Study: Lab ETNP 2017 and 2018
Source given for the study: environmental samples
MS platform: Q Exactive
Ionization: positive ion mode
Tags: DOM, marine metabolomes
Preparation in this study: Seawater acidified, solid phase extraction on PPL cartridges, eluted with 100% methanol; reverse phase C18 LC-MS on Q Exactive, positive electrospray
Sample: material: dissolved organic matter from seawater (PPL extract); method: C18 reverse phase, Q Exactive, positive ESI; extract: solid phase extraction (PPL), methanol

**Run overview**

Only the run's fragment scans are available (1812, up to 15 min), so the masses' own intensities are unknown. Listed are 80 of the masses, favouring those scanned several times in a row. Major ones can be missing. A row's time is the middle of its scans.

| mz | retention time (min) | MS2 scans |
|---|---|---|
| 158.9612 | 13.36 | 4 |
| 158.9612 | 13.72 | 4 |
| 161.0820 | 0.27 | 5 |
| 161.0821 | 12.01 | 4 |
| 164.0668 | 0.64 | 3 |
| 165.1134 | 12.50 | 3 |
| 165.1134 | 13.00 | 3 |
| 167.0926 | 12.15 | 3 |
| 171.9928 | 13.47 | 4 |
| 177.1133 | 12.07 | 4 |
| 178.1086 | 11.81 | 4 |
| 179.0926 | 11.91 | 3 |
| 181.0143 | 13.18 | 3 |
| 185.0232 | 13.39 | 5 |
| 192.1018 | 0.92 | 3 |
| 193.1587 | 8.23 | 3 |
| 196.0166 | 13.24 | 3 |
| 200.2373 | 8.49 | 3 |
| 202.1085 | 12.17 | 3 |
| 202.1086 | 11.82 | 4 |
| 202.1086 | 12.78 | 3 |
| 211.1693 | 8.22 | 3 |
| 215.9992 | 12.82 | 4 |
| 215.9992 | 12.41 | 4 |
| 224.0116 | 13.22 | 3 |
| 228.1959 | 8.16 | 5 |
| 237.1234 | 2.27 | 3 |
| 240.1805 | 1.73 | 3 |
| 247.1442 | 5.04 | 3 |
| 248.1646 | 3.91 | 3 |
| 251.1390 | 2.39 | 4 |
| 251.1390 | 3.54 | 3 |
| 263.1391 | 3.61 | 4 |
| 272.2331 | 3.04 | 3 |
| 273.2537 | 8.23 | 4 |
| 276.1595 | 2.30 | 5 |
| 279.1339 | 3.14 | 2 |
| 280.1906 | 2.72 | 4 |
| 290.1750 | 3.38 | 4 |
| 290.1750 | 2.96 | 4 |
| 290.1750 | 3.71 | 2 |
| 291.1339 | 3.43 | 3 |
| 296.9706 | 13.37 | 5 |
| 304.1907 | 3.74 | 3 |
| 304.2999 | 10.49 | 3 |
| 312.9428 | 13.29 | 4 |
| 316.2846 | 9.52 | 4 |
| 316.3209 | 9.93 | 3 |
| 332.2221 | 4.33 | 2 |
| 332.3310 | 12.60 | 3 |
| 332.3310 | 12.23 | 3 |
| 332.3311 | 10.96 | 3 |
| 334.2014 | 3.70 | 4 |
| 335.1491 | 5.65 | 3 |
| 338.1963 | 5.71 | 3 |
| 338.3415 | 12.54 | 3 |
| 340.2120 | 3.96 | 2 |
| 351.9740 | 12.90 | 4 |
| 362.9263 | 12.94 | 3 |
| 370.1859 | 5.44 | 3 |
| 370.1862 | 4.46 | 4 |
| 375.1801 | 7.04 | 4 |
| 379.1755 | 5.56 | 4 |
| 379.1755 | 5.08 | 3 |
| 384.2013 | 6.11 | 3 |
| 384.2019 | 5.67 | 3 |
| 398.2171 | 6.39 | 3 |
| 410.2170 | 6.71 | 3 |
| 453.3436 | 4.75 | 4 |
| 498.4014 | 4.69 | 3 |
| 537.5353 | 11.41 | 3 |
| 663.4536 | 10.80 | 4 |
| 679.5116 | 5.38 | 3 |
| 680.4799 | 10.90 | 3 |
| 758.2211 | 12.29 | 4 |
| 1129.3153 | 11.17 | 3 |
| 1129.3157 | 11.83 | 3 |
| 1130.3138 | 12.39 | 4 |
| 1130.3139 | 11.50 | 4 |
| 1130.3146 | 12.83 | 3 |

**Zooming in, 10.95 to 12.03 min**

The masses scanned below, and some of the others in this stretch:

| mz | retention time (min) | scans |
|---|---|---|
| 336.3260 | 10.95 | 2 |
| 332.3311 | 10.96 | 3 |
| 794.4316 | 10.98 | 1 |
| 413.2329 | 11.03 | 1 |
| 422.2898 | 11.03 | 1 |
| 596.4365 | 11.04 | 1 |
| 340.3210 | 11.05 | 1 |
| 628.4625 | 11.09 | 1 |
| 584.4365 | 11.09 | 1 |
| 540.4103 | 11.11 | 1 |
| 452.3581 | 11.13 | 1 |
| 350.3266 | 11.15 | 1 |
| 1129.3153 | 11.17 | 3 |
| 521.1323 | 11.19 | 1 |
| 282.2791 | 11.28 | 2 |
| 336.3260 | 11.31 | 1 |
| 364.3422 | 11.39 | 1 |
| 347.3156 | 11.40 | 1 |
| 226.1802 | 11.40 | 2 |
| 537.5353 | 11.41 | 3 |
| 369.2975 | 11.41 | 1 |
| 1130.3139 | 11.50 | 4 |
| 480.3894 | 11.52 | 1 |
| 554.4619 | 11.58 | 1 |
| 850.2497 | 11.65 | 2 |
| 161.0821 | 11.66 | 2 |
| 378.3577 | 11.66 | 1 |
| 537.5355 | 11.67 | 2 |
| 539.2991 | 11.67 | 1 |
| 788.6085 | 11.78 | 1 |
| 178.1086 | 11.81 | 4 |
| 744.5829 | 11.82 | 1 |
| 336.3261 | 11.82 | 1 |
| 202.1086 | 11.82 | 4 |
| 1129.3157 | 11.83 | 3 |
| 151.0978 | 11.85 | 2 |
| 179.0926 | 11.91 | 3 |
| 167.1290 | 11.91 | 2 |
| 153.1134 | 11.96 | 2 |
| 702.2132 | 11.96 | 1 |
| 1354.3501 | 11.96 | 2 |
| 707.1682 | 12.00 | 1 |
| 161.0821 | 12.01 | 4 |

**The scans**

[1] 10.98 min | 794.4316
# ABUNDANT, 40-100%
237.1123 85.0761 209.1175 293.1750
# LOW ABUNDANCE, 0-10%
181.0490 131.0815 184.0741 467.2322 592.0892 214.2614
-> Tentative composition C41H64NO14+.
Fragment ions: 181.0490 C9H9O4+; 209.1175 C12H17O3+; 237.1123 C13H17O4+; 293.1750 C17H25O4+

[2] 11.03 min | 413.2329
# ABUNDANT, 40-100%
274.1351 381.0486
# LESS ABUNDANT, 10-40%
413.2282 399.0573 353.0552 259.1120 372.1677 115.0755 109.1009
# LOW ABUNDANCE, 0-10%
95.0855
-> Tentative composition C20H38NaO5S+. This scan alone may not settle the call. Some main peaks are unassigned, so the spectrum may be mixed.

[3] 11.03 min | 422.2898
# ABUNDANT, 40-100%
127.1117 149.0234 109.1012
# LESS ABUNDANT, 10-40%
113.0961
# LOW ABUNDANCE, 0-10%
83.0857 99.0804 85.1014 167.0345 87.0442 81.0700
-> Tentative composition C24H40NO5+.
Fragment ions: 109.1012 C8H13+; 113.0961 C7H13O+; 127.1117 C8H15O+; 149.0234 C8H5O3+

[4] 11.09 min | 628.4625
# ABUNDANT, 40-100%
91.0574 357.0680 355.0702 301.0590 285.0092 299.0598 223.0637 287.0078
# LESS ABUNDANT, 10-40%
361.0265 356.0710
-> Unknown.

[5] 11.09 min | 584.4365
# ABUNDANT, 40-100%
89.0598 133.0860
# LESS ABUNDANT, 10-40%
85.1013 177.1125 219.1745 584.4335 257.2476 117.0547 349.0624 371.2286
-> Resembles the [M+NH4]+ spectrum of Polidocanol (CCCCCCCCCCCCOCCOCCOCCOCCOCCOCCOCCOCCOCCO, m/z 600.4681); the precursor differs by -CH4. Likely C29H58O10, observed as [M+NH4]+. The formula is firmer than the structure.
Fragment ions: 85.1013 C6H13+; 89.0598 C4H9O2+; 117.0547 C5H9O3+; 133.0860 C6H13O3+; 177.1125 C8H17O4+; 257.2476 C16H33O2+; 371.2286 C16H35O9+; 584.4335 C29H62NO10+ precursor

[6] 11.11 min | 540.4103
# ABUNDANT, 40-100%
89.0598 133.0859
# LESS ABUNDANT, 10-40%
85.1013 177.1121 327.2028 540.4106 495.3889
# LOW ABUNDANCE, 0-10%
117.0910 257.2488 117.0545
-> Likely formula C27H54O9 ([M+NH4]+, ion C27H58NO9+).
Fragment ions: 85.1013 C6H13+; 89.0598 C4H9O2+; 117.0545 C5H9O3+; 117.0910 C6H13O2+; 133.0859 C6H13O3+; 177.1121 C8H17O4+; 495.3889 C26H55O8+ (CH3NO lost); 540.4106 C27H58NO9+ precursor

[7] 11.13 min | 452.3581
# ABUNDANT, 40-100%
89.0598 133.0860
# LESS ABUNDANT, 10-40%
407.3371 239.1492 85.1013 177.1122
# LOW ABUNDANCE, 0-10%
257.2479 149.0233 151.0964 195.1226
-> Likely formula C23H46O7 ([M+NH4]+, ion C23H50NO7+). Likely class: Carboxylic acids and derivatives.
Fragment ions: 85.1013 C6H13+; 89.0598 C4H9O2+; 133.0860 C6H13O3+; 151.0964 C6H15O4+; 177.1122 C8H17O4+; 195.1226 C8H19O5+; 239.1492 C10H23O6+; 257.2479 C16H33O2+; 407.3371 C22H47O6+ (CH3NO lost)
Ranked candidates for C23H46O7 [M+NH4]+: C=CCCCCCCCCCOCCOCCOCCOCCOCCOCCO: 8%; CCCCCCCCCCCCOCCOCCOCCOCCOCCOC=O (in silico): 8%; none of these: 84%

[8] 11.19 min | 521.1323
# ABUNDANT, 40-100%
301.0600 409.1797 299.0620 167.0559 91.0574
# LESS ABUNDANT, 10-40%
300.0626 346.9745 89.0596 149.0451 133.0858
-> By mass alone: 133.0858 C6H13O3+, 89.0596 C4H9O2+.

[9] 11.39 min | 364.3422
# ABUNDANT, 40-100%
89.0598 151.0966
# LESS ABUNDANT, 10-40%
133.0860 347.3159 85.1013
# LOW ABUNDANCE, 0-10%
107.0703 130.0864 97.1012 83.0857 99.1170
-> [M+NH4]+ of C20H42O4; a weak lead is 2-[2-(2-tetradecoxyethoxy)ethoxy]ethanol, CCCCCCCCCCCCCCOCCOCCOCCO or something close to it.
Fragment ions: 85.1013 C6H13+; 107.0703 C4H11O3+; 151.0966 C6H15O4+; 347.3159 C20H43O4+ (NH3 lost)

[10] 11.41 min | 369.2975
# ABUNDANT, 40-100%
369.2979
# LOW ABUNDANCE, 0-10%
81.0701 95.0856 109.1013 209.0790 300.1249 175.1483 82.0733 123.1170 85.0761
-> Comes out with scan 9, and together they fit one molecule, C20H42O4, as [M+NH4]+ there and [M+Na]+ here. [M+Na]+ of C20H42O4; a weak lead is 2-[2-(2-tetradecoxyethoxy)ethoxy]ethanol, CCCCCCCCCCCCCCOCCOCCOCCO or something close to it. Likely class: Organooxygen compounds. Another ion of the same compound would help confirm this.
Fragment ions: 81.0701 C6H9+; 95.0856 C7H11+; 109.1013 C8H13+; 123.1170 C9H15+; 175.1483 C13H19+; 369.2979 C20H42NaO4+ precursor

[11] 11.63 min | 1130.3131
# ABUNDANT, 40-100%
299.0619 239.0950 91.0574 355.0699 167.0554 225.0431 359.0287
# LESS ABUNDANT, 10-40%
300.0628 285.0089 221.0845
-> Likely siloxane background ion.

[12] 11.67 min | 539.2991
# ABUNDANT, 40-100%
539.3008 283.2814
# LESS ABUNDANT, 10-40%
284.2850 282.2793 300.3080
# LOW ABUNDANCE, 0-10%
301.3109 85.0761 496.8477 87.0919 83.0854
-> Tentative composition C30H44NaO7+. Another ion of the same compound would help confirm this.

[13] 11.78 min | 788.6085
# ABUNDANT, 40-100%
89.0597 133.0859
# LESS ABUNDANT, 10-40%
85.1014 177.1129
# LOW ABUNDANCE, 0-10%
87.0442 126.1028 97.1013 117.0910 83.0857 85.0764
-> [M+NH4]+ of C40H82O13; a weak lead is CCCCCCCCCCCCCCCCOCCOCCOCCOCCOCCOCCOCCOCCOCCOCCOCCOCCO or something close to it. Likely class: Organooxygen compounds.
Fragment ions: 83.0857 C6H11+; 85.1014 C6H13+; 87.0442 C4H7O2+; 89.0597 C4H9O2+; 97.1013 C7H13+; 117.0910 C6H13O2+; 133.0859 C6H13O3+; 177.1129 C8H17O4+
Ranked candidates for C40H82O13 [M+NH4]+: CCCCCCCCCCCCCCCCOCCOCCOCCOCCOCCOCCOCCOCCOCCOCCOCCOCCO: 38%; CCCCCCCCC(CCCCCC)COCCOCCOCCOCCOCCOCCOCCOCCOCCOCCOCCOCCO: 5%; CCCCCCCCCCCCC(CC)COCCOCCOCCOCCOCCOCCOCCOCCOCCOCCOCCOCCO: 4%; none of these: 53%

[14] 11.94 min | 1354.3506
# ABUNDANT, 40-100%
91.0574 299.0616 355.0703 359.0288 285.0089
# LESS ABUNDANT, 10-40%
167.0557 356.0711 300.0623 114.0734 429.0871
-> Likely siloxane background ion.

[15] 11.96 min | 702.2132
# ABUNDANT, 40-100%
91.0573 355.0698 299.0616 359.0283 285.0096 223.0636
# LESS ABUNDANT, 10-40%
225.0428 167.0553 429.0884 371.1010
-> Likely siloxane background ion.

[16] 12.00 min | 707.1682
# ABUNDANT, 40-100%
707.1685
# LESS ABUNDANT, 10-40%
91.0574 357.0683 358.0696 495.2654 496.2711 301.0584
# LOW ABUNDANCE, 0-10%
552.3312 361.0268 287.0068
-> Unassigned.

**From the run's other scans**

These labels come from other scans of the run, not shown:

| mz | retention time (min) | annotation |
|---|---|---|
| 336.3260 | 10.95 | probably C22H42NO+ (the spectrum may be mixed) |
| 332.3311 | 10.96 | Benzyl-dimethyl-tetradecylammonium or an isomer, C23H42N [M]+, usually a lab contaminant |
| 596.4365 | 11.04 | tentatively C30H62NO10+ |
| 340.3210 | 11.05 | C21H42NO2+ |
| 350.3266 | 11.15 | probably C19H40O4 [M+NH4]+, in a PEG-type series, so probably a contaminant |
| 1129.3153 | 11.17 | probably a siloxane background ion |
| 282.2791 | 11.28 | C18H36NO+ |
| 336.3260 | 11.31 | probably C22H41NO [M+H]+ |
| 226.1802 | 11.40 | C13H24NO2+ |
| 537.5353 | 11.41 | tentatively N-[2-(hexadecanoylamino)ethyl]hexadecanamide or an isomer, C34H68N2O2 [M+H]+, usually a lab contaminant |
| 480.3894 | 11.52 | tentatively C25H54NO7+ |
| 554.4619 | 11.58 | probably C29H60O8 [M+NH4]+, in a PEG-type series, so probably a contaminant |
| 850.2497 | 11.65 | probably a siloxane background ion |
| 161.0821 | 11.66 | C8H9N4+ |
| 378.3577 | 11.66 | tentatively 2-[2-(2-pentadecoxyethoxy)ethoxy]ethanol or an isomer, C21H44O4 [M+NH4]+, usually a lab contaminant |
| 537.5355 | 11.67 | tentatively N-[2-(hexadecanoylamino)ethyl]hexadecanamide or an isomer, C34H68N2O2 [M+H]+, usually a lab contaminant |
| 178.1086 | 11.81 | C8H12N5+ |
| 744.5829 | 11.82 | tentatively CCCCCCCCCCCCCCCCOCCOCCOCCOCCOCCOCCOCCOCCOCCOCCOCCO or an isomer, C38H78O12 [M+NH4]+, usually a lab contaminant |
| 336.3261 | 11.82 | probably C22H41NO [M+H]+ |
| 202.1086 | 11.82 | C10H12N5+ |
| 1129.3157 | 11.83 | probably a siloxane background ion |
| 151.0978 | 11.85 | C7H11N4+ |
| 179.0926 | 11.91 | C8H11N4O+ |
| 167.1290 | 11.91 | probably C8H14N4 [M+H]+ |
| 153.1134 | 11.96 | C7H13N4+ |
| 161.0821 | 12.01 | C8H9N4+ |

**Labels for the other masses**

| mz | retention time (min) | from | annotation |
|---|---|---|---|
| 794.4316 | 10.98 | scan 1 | tentatively C41H64NO14+ |
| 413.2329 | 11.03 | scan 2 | tentatively C20H38NaO5S+ (the spectrum may be mixed) |
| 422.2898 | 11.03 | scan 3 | tentatively C24H40NO5+ |
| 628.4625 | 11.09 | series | probably a PEG-type polymer or detergent, one of a series 44.026 Da apart in neutral mass |
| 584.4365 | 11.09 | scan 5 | probably C29H58O10 [M+NH4]+, in a PEG-type series, so probably a contaminant |
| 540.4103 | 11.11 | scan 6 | probably C27H54O9 [M+NH4]+, in a PEG-type series, so probably a contaminant |
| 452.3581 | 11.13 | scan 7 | probably C23H46O7 [M+NH4]+, in a PEG-type series, so probably a contaminant |
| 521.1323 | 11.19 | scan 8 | unknown |
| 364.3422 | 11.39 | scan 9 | tentatively 2-[2-(2-tetradecoxyethoxy)ethoxy]ethanol or an isomer, C20H42O4 [M+NH4]+, usually a lab contaminant |
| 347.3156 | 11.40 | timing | probably [M+H]+ of the molecule that gives 364.3422 (tentatively 2-[2-(2-tetradecoxyethoxy)ethoxy]ethanol or an isomer), usually a lab contaminant |
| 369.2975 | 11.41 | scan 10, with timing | probably [M+Na]+ of the molecule that gives 364.3422 (tentatively 2-[2-(2-tetradecoxyethoxy)ethoxy]ethanol or an isomer), usually a lab contaminant |
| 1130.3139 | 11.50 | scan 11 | probably a siloxane background ion |
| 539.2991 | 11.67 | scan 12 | tentatively C30H44NaO7+ |
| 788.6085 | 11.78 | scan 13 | tentatively CCCCCCCCCCCCCCCCOCCOCCOCCOCCOCCOCCOCCOCCOCCOCCOCCOCCO or an isomer, C40H82O13 [M+NH4]+, usually a lab contaminant |
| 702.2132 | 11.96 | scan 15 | probably a siloxane background ion |
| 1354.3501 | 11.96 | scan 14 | probably a siloxane background ion |
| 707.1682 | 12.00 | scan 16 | unknown |

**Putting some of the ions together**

- At 11.39 min, 3 masses probably come from one molecule, tentatively 2-[2-(2-tetradecoxyethoxy)ethoxy]ethanol or an isomer (C20H42O4), usually a lab contaminant: 364.3422 [M+NH4]+, 347.3156 [M+H]+ and 369.2975 [M+Na]+.